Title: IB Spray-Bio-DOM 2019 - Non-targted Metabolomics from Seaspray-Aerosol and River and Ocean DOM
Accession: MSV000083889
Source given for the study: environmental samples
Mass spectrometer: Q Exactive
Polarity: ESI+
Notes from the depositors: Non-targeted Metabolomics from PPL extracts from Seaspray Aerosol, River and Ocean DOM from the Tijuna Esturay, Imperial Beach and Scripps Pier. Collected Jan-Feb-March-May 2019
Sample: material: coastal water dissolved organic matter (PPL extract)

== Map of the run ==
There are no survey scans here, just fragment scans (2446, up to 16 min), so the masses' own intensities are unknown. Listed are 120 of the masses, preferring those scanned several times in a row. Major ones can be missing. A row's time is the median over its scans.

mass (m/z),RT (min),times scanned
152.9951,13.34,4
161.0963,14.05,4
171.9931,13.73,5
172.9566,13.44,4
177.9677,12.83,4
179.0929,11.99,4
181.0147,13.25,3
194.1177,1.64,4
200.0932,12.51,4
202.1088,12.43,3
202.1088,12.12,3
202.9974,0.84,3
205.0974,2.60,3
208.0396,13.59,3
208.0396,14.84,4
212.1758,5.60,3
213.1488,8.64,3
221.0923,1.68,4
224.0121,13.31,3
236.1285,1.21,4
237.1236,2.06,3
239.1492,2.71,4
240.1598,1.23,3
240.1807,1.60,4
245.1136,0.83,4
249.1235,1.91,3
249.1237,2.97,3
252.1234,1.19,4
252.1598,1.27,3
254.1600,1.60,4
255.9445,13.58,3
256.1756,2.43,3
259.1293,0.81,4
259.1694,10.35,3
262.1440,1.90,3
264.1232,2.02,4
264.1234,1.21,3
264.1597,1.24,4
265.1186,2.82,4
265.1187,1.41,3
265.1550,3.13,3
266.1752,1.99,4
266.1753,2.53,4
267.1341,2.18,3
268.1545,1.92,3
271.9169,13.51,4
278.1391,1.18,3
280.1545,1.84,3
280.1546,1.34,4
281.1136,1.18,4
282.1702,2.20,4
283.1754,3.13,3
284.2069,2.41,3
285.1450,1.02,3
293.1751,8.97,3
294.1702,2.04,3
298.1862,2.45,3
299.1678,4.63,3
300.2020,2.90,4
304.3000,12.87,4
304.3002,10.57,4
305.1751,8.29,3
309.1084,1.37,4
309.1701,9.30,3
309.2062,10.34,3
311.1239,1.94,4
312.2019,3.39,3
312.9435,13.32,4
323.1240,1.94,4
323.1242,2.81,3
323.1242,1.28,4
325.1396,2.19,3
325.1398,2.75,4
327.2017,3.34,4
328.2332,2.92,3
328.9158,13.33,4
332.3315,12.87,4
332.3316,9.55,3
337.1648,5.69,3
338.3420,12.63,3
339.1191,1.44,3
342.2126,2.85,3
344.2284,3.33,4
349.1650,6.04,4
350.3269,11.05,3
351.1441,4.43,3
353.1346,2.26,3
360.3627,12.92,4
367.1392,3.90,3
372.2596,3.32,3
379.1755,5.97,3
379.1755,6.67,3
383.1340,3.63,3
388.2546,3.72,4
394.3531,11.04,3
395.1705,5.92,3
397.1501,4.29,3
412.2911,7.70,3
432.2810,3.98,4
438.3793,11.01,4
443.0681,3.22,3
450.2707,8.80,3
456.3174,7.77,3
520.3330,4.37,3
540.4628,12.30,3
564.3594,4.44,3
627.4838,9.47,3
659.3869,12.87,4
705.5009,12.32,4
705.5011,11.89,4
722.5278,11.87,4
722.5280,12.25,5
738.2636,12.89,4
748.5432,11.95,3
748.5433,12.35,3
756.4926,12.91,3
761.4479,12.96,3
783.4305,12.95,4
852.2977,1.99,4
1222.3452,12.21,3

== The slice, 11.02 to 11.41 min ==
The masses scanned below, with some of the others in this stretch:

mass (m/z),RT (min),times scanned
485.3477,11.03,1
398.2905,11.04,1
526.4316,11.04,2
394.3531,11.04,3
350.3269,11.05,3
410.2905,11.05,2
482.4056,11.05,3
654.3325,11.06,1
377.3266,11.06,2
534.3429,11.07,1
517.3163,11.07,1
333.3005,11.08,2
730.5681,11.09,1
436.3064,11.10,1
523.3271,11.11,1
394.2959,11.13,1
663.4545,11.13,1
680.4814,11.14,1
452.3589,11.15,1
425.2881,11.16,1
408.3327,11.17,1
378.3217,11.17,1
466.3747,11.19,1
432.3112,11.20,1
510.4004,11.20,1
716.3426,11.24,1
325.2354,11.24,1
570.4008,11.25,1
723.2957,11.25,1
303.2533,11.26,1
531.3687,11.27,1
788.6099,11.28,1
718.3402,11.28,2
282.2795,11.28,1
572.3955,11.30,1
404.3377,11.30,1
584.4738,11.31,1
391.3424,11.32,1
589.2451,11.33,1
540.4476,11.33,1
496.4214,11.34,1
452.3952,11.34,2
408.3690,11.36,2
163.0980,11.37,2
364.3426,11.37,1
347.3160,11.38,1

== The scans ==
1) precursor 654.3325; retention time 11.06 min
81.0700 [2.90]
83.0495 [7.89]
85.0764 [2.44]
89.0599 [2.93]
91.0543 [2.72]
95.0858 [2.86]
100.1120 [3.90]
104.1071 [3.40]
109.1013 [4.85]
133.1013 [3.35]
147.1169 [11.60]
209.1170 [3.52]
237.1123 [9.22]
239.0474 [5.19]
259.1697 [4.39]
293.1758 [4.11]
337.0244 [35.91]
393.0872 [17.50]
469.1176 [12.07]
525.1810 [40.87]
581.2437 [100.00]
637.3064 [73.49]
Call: [M+NH4]+ of C33H50O8P2; best candidate, uncertain: CC(C)(C)c1ccc(OP2(=O)OCC3(CO2)COP(=O)(Oc2ccc(C(C)(C)C)cc2C(C)(C)C)OC3)c(C(C)(C)C)c1. Confidence 0.64. Likely class: Organic phosphoric acids and derivatives.
Fragment ions:
  83.0495 = C5H7O+
  109.1013 = C8H13+
  147.1169 = C11H15+
  237.1123 = C13H17O4+
  239.0474 = C11H12O4P+
  259.1697 = C17H23O2+
  293.1758 = C17H25O4+
  337.0244 = C11H15O8P2+
  393.0872 = C15H23O8P2+
  469.1176 = C21H27O8P2+ (C12H27N lost)
  525.1810 = C25H35O8P2+ (C8H19N lost)
  581.2437 = C29H43O8P2+ (C4H11N lost)
  637.3064 = C33H51O8P2+ (NH3 lost)
Possible structures for C33H50O8P2 [M+NH4]+ (probability):
  0.64 CC(C)(C)c1ccc(OP2(=O)OCC3(CO2)COP(=O)(Oc2ccc(C(C)(C)C)cc2C(C)(C)C)OC3)c(C(C)(C)C)c1
  0.36 not listed

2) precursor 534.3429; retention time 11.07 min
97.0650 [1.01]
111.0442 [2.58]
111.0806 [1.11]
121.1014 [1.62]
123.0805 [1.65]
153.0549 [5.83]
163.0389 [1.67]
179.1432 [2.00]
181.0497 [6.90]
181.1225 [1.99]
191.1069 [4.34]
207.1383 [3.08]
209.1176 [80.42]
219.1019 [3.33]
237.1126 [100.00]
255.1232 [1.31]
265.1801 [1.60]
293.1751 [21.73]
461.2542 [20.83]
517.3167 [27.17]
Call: Likely formula C30H44O7 ([M+NH4]+, ion C30H48NO7+). Confidence 0.93.
Fragment ions:
  153.0549 = C8H9O3+
  181.0497 = C9H9O4+
  191.1069 = C12H15O2+
  209.1176 = C12H17O3+
  237.1126 = C13H17O4+
  293.1751 = C17H25O4+
  461.2542 = C26H37O7+ (C4H11N lost)
  517.3167 = C30H45O7+ (NH3 lost)

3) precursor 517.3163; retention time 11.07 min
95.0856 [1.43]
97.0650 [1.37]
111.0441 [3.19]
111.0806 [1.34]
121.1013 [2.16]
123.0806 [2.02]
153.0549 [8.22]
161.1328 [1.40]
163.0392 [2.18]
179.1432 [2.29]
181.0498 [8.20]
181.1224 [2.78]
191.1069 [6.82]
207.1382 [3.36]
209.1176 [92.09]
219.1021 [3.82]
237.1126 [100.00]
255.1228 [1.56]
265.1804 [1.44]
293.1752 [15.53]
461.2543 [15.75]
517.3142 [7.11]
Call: Appears at about the same time as scan 2, and together they fit one molecule, C30H44O7, as [M+NH4]+ there and [M+H]+ here. That would make the ion C30H45O7+.
Fragment ions:
  153.0549 = C8H9O3+
  181.0498 = C9H9O4+
  191.1069 = C12H15O2+
  209.1176 = C12H17O3+
  237.1126 = C13H17O4+
  293.1752 = C17H25O4+
  461.2543 = C26H37O7+ (C4H8 lost)
  517.3142 = C30H45O7+ precursor

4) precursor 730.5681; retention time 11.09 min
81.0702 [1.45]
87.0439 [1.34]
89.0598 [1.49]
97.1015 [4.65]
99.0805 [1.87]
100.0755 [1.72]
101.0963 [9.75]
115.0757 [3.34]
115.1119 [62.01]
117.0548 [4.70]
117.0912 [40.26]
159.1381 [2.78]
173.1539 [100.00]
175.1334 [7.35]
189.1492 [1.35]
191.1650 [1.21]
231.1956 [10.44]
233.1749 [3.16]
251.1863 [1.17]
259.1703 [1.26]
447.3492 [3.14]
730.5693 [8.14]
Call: Likely formula C37H76O12 ([M+NH4]+, ion C37H80NO12+). Confidence 0.91. Likely class: Organooxygen compounds.
Fragment ions:
  97.1015 = C7H13+
  101.0963 = C6H13O+
  115.1119 = C7H15O+
  117.0548 = C5H9O3+
  117.0912 = C6H13O2+
  173.1539 = C10H21O2+
  175.1334 = C9H19O3+
  231.1956 = C13H27O3+
  730.5693 = C37H80NO12+ precursor
Possible structures for C37H76O12 [M+NH4]+ (probability):
  0.38 CCCCOCC(C)OCC(C)OCC(C)OCC(C)OCC(C)OCC(C)OCC(C)OCC(C)OCC(C)OCC(C)OCC(C)O
  0.13 CCCCOC(C)COC(C)COC(C)COC(C)COC(C)COC(C)COC(C)COC(C)COC(C)COC(C)COC(C)CO
  0.03 CCCCOCCCOCCCOCCCOCCCOCCCOCCCOCCCOCCCOCCCOCCCOCCCO
  0.46 not listed

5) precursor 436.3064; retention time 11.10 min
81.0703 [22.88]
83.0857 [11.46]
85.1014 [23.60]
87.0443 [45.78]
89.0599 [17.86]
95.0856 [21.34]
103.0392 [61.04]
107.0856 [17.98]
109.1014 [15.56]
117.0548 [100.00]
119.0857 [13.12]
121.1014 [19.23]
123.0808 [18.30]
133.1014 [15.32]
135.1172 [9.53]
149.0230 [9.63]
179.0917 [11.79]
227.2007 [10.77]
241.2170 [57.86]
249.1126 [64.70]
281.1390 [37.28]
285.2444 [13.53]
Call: The ion is C25H42NO5+. Confidence 0.97.
Fragment ions:
  81.0703 = C6H9+
  83.0857 = C6H11+
  85.1014 = C6H13+
  87.0443 = C4H7O2+
  95.0856 = C7H11+
  103.0392 = C4H7O3+
  107.0856 = C8H11+
  109.1014 = C8H13+
  117.0548 = C5H9O3+
  119.0857 = C9H11+
  121.1014 = C9H13+
  123.0808 = C8H11O+
  133.1014 = C10H13+
  135.1172 = C10H15+
  149.0230 = C8H5O3+
  179.0917 = C7H15O5+
  227.2007 = C14H27O2+
  241.2170 = C15H29O2+ (C10H13NO3 lost)
  249.1126 = C14H17O4+ (C11H25NO lost)
  281.1390 = C15H21O5+ (C10H21N lost)

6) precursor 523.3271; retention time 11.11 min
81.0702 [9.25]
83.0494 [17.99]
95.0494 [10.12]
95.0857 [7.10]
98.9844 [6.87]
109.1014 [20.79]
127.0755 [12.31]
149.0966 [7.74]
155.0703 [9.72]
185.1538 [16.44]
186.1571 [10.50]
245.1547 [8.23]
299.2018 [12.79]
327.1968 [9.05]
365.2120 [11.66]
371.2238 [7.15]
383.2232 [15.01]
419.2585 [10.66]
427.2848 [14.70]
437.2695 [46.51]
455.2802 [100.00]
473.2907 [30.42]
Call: Likely formula C29H46O8 ([M+H]+, ion C29H47O8+). Confidence 0.88.
Fragment ions:
  81.0702 = C6H9+
  83.0494 = C5H7O+
  95.0494 = C6H7O+
  95.0857 = C7H11+
  109.1014 = C8H13+
  127.0755 = C7H11O2+
  149.0966 = C10H13O+
  155.0703 = C8H11O3+
  185.1538 = C11H21O2+
  245.1547 = C16H21O2+
  299.2018 = C20H27O2+
  419.2585 = C28H35O3+
  427.2848 = C27H39O4+
  437.2695 = C28H37O4+
  455.2802 = C28H39O5+
  473.2907 = C28H41O6+

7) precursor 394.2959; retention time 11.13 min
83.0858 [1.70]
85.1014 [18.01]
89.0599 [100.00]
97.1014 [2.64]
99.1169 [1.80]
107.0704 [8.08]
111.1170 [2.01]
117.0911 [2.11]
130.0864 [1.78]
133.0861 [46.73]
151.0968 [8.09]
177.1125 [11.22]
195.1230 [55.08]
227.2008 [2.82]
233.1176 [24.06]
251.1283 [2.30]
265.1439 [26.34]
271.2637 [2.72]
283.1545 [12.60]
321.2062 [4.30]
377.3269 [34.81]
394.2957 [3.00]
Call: Ion formula probably C23H40NO4+. Confidence 0.55.
Fragment ions:
  85.1014 = C6H13+
  107.0704 = C4H11O3+
  151.0968 = C6H15O4+
  265.1439 = C15H21O4+ (C8H19N lost)
  321.2062 = C19H29O4+ (C4H11N lost)
  394.2957 = C23H40NO4+ precursor

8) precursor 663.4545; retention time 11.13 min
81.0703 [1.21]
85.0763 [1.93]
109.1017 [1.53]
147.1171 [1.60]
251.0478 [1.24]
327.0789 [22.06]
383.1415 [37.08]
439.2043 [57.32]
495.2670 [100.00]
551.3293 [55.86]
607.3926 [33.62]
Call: C42H63O4P, seen as [M+H]+. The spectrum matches Tris(2,4-di-tert-butylphenyl)phosphate, CC(C)(C)c1ccc(OP(=O)(Oc2ccc(C(C)(C)C)cc2C(C)(C)C)Oc2ccc(C(C)(C)C)cc2C(C)(C)C)c(C(C)(C)C)c1 (MSI level 2). Compound class: Organic phosphoric acids and derivatives.
Fragment ions:
  383.1415 = C22H24O4P+
  439.2043 = C26H32O4P+
  495.2670 = C30H40O4P+ (C12H24 lost)
  551.3293 = C34H48O4P+ (C8H16 lost)
  607.3926 = C38H56O4P+ (C4H8 lost)

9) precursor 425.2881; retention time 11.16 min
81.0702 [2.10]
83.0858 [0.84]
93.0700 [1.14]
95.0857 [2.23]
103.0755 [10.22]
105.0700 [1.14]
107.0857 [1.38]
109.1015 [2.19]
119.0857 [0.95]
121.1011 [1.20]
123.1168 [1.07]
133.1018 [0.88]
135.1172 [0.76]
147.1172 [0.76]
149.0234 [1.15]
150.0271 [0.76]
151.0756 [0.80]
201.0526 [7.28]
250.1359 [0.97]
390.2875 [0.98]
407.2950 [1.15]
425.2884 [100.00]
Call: Ion formula probably C22H42NaO6+. This ion alone may not settle the call. Confidence 0.64.
Fragment ions:
  81.0702 = C6H9+
  83.0858 = C6H11+
  93.0700 = C7H9+
  95.0857 = C7H11+
  103.0755 = C5H11O2+
  105.0700 = C8H9+
  107.0857 = C8H11+
  109.1015 = C8H13+
  119.0857 = C9H11+
  121.1011 = C9H13+
  123.1168 = C9H15+
  133.1018 = C10H13+
  135.1172 = C10H15+
  147.1172 = C11H15+
  151.0756 = C9H11O2+
  425.2884 = C22H42NaO6+ precursor

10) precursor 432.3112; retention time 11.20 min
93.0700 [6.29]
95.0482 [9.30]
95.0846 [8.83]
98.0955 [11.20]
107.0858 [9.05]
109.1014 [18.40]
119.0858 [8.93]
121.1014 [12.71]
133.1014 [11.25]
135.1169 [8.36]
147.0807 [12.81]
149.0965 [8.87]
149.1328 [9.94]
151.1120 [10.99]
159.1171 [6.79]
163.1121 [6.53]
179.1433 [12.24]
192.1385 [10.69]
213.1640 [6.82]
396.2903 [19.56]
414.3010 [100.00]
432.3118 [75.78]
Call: The ion is C26H42NO4+. Confidence 1.00.
Fragment ions:
  93.0700 = C7H9+
  107.0858 = C8H11+
  109.1014 = C8H13+
  119.0858 = C9H11+
  121.1014 = C9H13+
  133.1014 = C10H13+
  135.1169 = C10H15+
  147.0807 = C10H11O+
  149.0965 = C10H13O+
  149.1328 = C11H17+
  151.1120 = C10H15O+
  159.1171 = C12H15+
  163.1121 = C11H15O+
  179.1433 = C12H19O+
  192.1385 = C12H18NO+
  213.1640 = C16H21+
  396.2903 = C26H38NO2+ (2 H2O lost)
  414.3010 = C26H40NO3+ (H2O lost)
  432.3118 = C26H42NO4+ precursor

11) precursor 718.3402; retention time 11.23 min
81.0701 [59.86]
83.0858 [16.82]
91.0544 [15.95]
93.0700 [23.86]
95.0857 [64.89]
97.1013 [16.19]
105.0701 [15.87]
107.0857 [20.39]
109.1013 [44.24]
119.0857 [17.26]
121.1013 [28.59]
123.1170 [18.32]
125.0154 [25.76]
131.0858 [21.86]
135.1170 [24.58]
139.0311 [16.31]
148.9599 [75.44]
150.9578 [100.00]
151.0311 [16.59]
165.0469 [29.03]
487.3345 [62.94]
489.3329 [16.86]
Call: Low-mass fragments fit 135.1170 C10H15+, 131.0858 C10H11+, 123.1170 C9H15+, 121.1013 C9H13+, 119.0857 C9H11+, 109.1013 C8H13+, 107.0857 C8H11+, 105.0701 C8H9+, 97.1013 C7H13+, 95.0857 C7H11+, 93.0700 C7H9+, 91.0544 C7H7+, 83.0858 C6H11+, 81.0701 C6H9+. Often a marker: 91.0544 (benzyl or tropylium); isomers are possible.

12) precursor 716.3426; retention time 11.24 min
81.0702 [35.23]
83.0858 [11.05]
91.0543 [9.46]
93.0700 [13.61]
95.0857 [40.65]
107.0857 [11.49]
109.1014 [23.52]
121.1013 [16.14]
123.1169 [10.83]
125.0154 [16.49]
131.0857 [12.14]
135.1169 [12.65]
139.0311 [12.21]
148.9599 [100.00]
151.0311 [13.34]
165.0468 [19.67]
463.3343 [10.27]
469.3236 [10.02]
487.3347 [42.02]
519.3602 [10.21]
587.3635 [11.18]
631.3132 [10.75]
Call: Low-mass fragments fit 135.1169 C10H15+, 131.0857 C10H11+, 123.1169 C9H15+, 121.1013 C9H13+, 109.1014 C8H13+, 107.0857 C8H11+, 95.0857 C7H11+, 93.0700 C7H9+, 91.0543 C7H7+, 83.0858 C6H11+, 81.0702 C6H9+.

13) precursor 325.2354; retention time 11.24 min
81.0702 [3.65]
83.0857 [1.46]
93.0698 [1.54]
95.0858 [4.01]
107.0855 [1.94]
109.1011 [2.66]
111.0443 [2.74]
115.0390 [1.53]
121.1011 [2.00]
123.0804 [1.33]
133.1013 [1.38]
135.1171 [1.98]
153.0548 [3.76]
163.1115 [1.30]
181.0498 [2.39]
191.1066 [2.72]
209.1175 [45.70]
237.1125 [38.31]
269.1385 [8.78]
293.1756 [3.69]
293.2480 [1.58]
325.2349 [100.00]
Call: Likely formula C17H34O4 ([M+Na]+, ion C17H34NaO4+).

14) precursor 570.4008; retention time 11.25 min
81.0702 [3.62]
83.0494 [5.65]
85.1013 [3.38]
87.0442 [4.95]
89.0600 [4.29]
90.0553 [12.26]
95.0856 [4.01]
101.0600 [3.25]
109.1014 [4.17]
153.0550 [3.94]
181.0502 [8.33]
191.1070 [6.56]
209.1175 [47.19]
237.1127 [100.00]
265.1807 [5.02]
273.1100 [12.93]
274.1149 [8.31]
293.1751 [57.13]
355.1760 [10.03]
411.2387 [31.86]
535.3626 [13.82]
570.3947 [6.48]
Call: Ion formula probably C31H56NO8+. Confidence 0.80.
Fragment ions:
  83.0494 = C5H7O+
  87.0442 = C4H7O2+
  95.0856 = C7H11+
  109.1014 = C8H13+
  181.0502 = C9H9O4+
  191.1070 = C12H15O2+
  209.1175 = C12H17O3+
  237.1127 = C13H17O4+
  265.1807 = C16H25O3+
  293.1751 = C17H25O4+
  355.1760 = C18H27O7+
  411.2387 = C22H35O7+ (C9H21NO lost)
  535.3626 = C31H51O7+ (H2O + NH3 lost)
  570.3947 = C31H56NO8+ precursor

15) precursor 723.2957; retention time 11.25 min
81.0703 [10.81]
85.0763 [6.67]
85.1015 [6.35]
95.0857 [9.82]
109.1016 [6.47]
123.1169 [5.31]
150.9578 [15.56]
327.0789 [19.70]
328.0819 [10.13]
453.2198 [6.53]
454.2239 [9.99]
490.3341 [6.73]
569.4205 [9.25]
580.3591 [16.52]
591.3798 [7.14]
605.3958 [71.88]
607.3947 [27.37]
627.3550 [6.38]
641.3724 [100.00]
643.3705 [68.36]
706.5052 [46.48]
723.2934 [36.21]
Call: Low-mass fragments fit 123.1169 C9H15+, 109.1016 C8H13+, 95.0857 C7H11+, 85.1015 C6H13+, 85.0763 C4H9N2+, 81.0703 C6H9+.

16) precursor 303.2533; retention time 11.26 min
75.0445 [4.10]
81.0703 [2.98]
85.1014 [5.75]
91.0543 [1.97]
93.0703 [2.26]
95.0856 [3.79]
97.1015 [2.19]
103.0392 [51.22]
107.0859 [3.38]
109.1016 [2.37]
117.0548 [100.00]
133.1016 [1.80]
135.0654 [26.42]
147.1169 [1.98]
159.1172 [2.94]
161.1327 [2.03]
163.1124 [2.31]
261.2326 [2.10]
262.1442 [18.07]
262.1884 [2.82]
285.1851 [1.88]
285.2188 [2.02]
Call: Elutes with scan 13, and the two masses fit one molecule, C17H34O4, as [M+Na]+ there and [M+H]+ here. The ion is then C17H35O4+.
Fragment ions:
  75.0445 = C3H7O2+
  85.1014 = C6H13+
  103.0392 = C4H7O3+
  117.0548 = C5H9O3+ (C12H26O lost)
  135.0654 = C5H11O4+ (C12H24 lost)

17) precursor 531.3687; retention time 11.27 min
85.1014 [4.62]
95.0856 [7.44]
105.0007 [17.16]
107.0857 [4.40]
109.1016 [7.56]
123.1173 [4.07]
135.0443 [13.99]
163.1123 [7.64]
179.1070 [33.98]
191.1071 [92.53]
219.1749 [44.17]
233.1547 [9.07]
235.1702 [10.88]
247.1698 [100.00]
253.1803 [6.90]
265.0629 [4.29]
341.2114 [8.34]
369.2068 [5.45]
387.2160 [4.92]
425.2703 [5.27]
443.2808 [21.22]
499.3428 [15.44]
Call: Ion formula probably C32H51O6+. Confidence 0.83.
Fragment ions:
  85.1014 = C6H13+
  95.0856 = C7H11+
  107.0857 = C8H11+
  109.1016 = C8H13+
  123.1173 = C9H15+
  135.0443 = C8H7O2+
  163.1123 = C11H15O+
  179.1070 = C11H15O2+
  191.1071 = C12H15O2+
  219.1749 = C15H23O+
  233.1547 = C15H21O2+
  235.1702 = C15H23O2+
  247.1698 = C16H23O2+
  253.1803 = C15H25O3+
  341.2114 = C22H29O3+ (C10H22O3 lost)
  387.2160 = C23H31O5+ (C9H20O lost)
  443.2808 = C27H39O5+ (C5H12O lost)
  499.3428 = C31H47O5+ (CH4O lost)

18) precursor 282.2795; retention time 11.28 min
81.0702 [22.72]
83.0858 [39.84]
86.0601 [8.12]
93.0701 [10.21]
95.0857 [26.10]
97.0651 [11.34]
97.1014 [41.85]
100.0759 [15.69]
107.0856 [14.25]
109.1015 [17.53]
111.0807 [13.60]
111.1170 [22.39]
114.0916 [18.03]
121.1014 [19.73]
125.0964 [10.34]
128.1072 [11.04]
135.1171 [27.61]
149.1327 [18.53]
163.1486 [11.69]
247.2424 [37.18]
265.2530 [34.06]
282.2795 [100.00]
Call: Lipid FA 18:1 amide (C18H35NO, [M+H]+), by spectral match. Class: fatty acid amide.
Fragment ions:
  81.0702 = C6H9+
  83.0858 = C6H11+ (C12H25NO lost)
  86.0601 = C4H8NO+ (C14H28 lost)
  93.0701 = C7H9+
  95.0857 = C7H11+ (C11H25NO lost)
  97.0651 = C6H9O+ (C12H27N lost)
  97.1014 = C7H13+ (C11H23NO lost)
  100.0759 = C5H10NO+ (C13H26 lost)
  107.0856 = C8H11+
  109.1015 = C8H13+ (C10H23NO lost)
  111.0807 = C7H11O+ (C11H25N lost)
  111.1170 = C8H15+ (C10H21NO lost)
  114.0916 = C6H12NO+ (C12H24 lost)
  121.1014 = C9H13+
  125.0964 = C8H13O+ (C10H23N lost)
  128.1072 = C7H14NO+ (C11H22 lost)
  135.1171 = C10H15+
  149.1327 = C11H17+
  247.2424 = C18H31+ (H2O + NH3 lost)
  265.2530 = C18H33O+ (NH3 lost)
  282.2795 = C18H36NO+ precursor

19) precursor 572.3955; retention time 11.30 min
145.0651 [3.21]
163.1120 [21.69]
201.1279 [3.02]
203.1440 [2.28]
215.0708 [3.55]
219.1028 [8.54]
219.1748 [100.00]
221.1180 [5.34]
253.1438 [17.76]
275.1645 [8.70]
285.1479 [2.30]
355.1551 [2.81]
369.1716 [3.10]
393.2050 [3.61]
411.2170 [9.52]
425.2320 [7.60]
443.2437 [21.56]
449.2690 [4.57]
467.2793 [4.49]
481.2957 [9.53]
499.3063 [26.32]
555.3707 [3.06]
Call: Likely formula C34H50O6 ([M+NH4]+, ion C34H54NO6+). Confidence 0.89. Likely class: Benzene and substituted derivatives.
Fragment ions:
  163.1120 = C11H15O+
  219.1028 = C13H15O3+
  219.1748 = C15H23O+
  221.1180 = C13H17O3+
  253.1438 = C14H21O4+
  275.1645 = C17H23O3+
  443.2437 = C26H35O6+ (C8H19N lost)
  499.3063 = C30H43O6+ (C4H11N lost)

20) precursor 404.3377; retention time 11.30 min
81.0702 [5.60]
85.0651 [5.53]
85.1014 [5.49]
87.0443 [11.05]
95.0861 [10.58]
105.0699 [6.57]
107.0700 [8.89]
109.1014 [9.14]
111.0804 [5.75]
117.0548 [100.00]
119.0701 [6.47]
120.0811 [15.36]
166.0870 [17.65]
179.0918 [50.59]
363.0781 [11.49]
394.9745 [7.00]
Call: Ion formula probably C22H46NO5+. This ion alone may not settle the call. Confidence 0.74.
Fragment ions:
  81.0702 = C6H9+
  85.0651 = C5H9O+
  85.1014 = C6H13+
  87.0443 = C4H7O2+
  95.0861 = C7H11+
  105.0699 = C8H9+
  107.0700 = C4H11O3+
  109.1014 = C8H13+
  111.0804 = C7H11O+
  117.0548 = C5H9O3+
  119.0701 = C5H11O3+
  120.0811 = C8H10N+
  166.0870 = C9H12NO2+
  179.0918 = C7H15O5+

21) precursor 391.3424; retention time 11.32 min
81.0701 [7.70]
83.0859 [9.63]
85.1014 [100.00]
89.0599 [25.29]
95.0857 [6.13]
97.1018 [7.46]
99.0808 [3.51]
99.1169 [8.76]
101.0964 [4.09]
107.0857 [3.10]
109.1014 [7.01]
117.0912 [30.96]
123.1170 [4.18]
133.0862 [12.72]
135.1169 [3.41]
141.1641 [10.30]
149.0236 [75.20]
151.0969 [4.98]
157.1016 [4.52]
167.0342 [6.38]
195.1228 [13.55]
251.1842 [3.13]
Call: Likely formula C22H46O5 ([M+H]+, ion C22H47O5+). Confidence 0.95. Likely class: Organooxygen compounds.
Fragment ions:
  81.0701 = C6H9+
  83.0859 = C6H11+
  85.1014 = C6H13+
  95.0857 = C7H11+
  97.1018 = C7H13+
  99.1169 = C7H15+
  101.0964 = C6H13O+
  109.1014 = C8H13+
  117.0912 = C6H13O2+
  123.1170 = C9H15+
  141.1641 = C10H21+
  151.0969 = C6H15O4+
  195.1228 = C8H19O5+ (C14H28 lost)
Possible structures for C22H46O5 [M+H]+ (probability):
  0.08 2-[2-[2-(2-tetradecoxyethoxy)ethoxy]ethoxy]ethanol, CCCCCCCCCCCCCCOCCOCCOCCOCCO
  0.04 CCCCCCCCCCOCC(C)OCC(C)OCC(C)OCC(C)O
  0.88 not listed

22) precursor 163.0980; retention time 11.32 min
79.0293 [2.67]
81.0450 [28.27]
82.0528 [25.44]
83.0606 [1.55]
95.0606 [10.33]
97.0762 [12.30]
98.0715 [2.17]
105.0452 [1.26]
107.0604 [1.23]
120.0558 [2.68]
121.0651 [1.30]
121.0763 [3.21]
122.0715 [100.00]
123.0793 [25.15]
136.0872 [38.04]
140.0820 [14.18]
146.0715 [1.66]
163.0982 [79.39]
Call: The ion is C8H11N4+. Confidence 1.00.
Fragment ions:
  81.0450 = C4H5N2+ (C4H6N2 lost)
  95.0606 = C5H7N2+ (C3H4N2 lost)
  97.0762 = C5H9N2+ (C3H2N2 lost)
  122.0715 = C6H8N3+ (C2H3N lost)
  123.0793 = C6H9N3+•
  136.0872 = C7H10N3+ (HCN lost)
  163.0982 = C8H11N4+ precursor

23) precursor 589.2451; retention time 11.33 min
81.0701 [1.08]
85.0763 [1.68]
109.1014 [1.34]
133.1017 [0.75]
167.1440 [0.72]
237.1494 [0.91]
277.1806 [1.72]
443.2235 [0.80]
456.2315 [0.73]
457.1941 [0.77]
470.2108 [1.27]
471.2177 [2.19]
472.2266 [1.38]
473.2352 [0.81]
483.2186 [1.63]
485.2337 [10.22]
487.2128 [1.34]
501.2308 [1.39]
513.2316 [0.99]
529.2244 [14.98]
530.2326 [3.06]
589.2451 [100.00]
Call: Ion formula probably C35H33N4O5+. Confidence 0.54.
Fragment ions:
  81.0701 = C6H9+
  85.0763 = C4H9N2+
  109.1014 = C8H13+
  133.1017 = C10H13+
  167.1440 = C11H19O+
  237.1494 = C14H21O3+
  473.2352 = C31H29N4O+ (C4H4O4 lost)
  487.2128 = C31H27N4O2+ (C4H6O3 lost)
  529.2244 = C33H29N4O3+ (C2H4O2 lost)
  589.2451 = C35H33N4O5+ precursor
Possible structures for C35H32N4O5 [M+H]+ (probability):
  0.27 C=CC1=C(C)c2cc3[nH]c(c(C=CC(=O)O)c3C)c3c4nc(cc5[nH]c(cc1n2)c(C)c5CC)C(C)=C4C(=O)C3C(=O)OC
  0.73 not listed

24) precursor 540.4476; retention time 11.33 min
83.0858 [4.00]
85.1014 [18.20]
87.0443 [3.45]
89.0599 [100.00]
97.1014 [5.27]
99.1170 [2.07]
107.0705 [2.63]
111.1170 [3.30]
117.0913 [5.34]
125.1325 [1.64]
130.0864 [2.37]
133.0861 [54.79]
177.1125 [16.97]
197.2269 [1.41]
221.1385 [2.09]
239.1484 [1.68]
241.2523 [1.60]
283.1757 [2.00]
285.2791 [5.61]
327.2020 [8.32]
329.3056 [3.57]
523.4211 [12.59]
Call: Likely formula C28H58O8 ([M+NH4]+, ion C28H62NO8+). Confidence 0.99. Likely class: Organooxygen compounds.
Fragment ions:
  83.0858 = C6H11+
  85.1014 = C6H13+
  97.1014 = C7H13+
  117.0913 = C6H13O2+
  285.2791 = C18H37O2+
  327.2020 = C14H31O8+
  523.4211 = C28H59O8+ (NH3 lost)
Possible structures for C28H58O8 [M+NH4]+ (probability):
  0.50 CCCCCCCCCCCCCCOCCOCCOCCOCCOCCOCCOCCO
  0.50 not listed

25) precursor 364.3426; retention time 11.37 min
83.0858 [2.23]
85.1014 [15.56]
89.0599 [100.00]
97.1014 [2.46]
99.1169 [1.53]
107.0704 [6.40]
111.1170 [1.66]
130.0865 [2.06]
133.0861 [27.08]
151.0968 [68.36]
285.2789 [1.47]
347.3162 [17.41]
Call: [M+NH4]+ of C20H42O4; a weak lead is 2-[2-(2-tetradecoxyethoxy)ethoxy]ethanol, CCCCCCCCCCCCCCOCCOCCOCCO or something close to it. Confidence 0.53. Likely class: Organooxygen compounds.
Fragment ions:
  85.1014 = C6H13+
  107.0704 = C4H11O3+
  151.0968 = C6H15O4+
  347.3162 = C20H43O4+ (NH3 lost)
Possible structures for C20H42O4 [M+NH4]+ (probability):
  0.45 2-[2-(2-tetradecoxyethoxy)ethoxy]ethanol, CCCCCCCCCCCCCCOCCOCCOCCO
  0.55 not listed

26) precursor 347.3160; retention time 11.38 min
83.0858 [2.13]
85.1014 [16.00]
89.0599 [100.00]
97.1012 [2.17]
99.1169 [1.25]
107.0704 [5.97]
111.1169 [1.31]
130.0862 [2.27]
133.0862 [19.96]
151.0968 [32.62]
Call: Comes out with scan 25, and the two masses fit one molecule, C20H42O4, as [M+NH4]+ there and [M+H]+ here. That would make the ion C20H43O4+.
Fragment ions:
  85.1014 = C6H13+
  107.0704 = C4H11O3+
  151.0968 = C6H15O4+ (C14H28 lost)

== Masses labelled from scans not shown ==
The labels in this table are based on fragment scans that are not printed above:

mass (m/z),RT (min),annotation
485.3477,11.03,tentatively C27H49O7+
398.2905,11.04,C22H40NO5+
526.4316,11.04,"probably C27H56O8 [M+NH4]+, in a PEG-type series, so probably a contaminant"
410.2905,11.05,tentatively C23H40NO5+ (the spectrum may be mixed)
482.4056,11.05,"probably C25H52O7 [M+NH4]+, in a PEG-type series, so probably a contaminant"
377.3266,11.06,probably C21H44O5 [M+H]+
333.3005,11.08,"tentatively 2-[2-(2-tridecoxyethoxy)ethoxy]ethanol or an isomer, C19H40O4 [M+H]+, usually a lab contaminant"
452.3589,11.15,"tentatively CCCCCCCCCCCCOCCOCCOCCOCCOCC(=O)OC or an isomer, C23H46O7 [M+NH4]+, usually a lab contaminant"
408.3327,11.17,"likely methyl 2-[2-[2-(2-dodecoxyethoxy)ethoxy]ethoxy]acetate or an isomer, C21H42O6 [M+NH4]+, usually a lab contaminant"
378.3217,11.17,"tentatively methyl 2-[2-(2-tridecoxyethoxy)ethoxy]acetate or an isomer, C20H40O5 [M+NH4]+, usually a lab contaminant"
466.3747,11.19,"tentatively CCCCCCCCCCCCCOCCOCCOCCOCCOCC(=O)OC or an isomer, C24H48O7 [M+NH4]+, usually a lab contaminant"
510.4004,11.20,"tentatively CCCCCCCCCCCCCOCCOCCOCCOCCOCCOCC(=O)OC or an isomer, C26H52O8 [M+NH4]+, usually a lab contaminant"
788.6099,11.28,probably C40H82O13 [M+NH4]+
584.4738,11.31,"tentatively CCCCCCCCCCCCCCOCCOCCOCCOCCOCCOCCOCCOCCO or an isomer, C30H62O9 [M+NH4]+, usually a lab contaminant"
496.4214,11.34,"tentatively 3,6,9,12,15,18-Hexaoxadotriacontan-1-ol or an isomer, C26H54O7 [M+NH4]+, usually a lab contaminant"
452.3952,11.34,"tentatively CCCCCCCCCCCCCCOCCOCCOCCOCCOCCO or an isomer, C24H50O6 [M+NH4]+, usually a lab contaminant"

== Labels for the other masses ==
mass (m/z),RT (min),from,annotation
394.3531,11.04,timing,probably [M+NH4]+ of the molecule that gives 377.3266 (C21H44O5)
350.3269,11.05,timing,"probably [M+NH4]+ of the molecule that gives 333.3005 (tentatively 2-[2-(2-tridecoxyethoxy)ethoxy]ethanol or an isomer), usually a lab contaminant"
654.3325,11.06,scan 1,"tentatively CC(C)(C)c1ccc(OP2(=O)OCC3(CO2)COP(=O)(Oc2ccc(C(C)(C)C)cc2C(C)(C)C)OC3)c(C(C)(C)C)c1, C33H50O8P2 [M+NH4]+, usually a lab contaminant"
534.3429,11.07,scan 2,probably C30H44O7 [M+NH4]+
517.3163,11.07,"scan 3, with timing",probably [M+H]+ of the molecule that gives 534.3429 (C30H44O7)
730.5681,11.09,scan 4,probably C37H76O12 [M+NH4]+
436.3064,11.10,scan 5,C25H42NO5+
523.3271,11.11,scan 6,probably C29H46O8 [M+H]+
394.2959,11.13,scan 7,tentatively C23H40NO4+
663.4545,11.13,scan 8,"putatively Tris(2,4-di-tert-butylphenyl)phosphate, C42H63O4P [M+H]+, usually a lab contaminant"
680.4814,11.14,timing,"probably [M+NH4]+ of the molecule that gives 663.4545 (putatively Tris(2,4-di-tert-butylphenyl)phosphate), usually a lab contaminant"
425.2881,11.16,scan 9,tentatively C22H42NaO6+
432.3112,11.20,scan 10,C26H42NO4+
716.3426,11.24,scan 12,not assigned
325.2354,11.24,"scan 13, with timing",probably [M+Na]+ of the molecule that gives 303.2533 (C17H34O4)
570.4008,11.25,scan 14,tentatively C31H56NO8+
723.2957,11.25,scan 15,not assigned
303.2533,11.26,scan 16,probably C17H34O4 [M+H]+
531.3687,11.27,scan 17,tentatively C32H51O6+
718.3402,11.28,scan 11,not assigned
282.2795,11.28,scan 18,"putatively FA 18:1 amide, C18H35NO [M+H]+, usually a lab contaminant"
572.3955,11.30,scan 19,probably C34H50O6 [M+NH4]+
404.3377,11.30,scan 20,tentatively C22H46NO5+
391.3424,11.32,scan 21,probably C22H46O5 [M+H]+
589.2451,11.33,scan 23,tentatively C35H33N4O5+
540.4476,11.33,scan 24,"probably C28H58O8 [M+NH4]+, in a PEG-type series, so probably a contaminant"
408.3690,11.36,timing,probably [M+NH4]+ of the molecule that gives 391.3424 (C22H46O5)
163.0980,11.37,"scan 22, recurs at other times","C8H11N4+ (perhaps background, or a peak's tail)"
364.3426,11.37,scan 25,"tentatively 2-[2-(2-tetradecoxyethoxy)ethoxy]ethanol or an isomer, C20H42O4 [M+NH4]+, usually a lab contaminant"
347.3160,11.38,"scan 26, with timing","probably [M+H]+ of the molecule that gives 364.3426 (tentatively 2-[2-(2-tetradecoxyethoxy)ethoxy]ethanol or an isomer), usually a lab contaminant"

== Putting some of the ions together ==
- At 11.06 min, 2 masses probably come from one molecule, C21H44O5: 377.3266 [M+H]+ and 394.3531 [M+NH4]+.
- At 11.07 min, 2 masses probably come from one molecule, C30H44O7: 534.3429 [M+NH4]+ and 517.3163 [M+H]+.
- At 11.08 min, 2 masses probably come from one molecule, tentatively 2-[2-(2-tridecoxyethoxy)ethoxy]ethanol or an isomer (C19H40O4), usually a lab contaminant: 333.3005 [M+H]+ and 350.3269 [M+NH4]+.
- At 11.13 min, 2 masses probably come from one molecule, putatively Tris(2,4-di-tert-butylphenyl)phosphate (C42H63O4P), usually a lab contaminant: 663.4545 [M+H]+ and 680.4814 [M+NH4]+.
- At 11.26 min, 2 masses probably come from one molecule, C17H34O4: 303.2533 [M+H]+ and 325.2354 [M+Na]+.
- At 11.32 min, 2 masses probably come from one molecule, C22H46O5: 391.3424 [M+H]+ and 408.3690 [M+NH4]+.
- At 11.37 min, 2 masses probably come from one molecule, tentatively 2-[2-(2-tetradecoxyethoxy)ethoxy]ethanol or an isomer (C20H42O4), usually a lab contaminant: 364.3426 [M+NH4]+ and 347.3160 [M+H]+.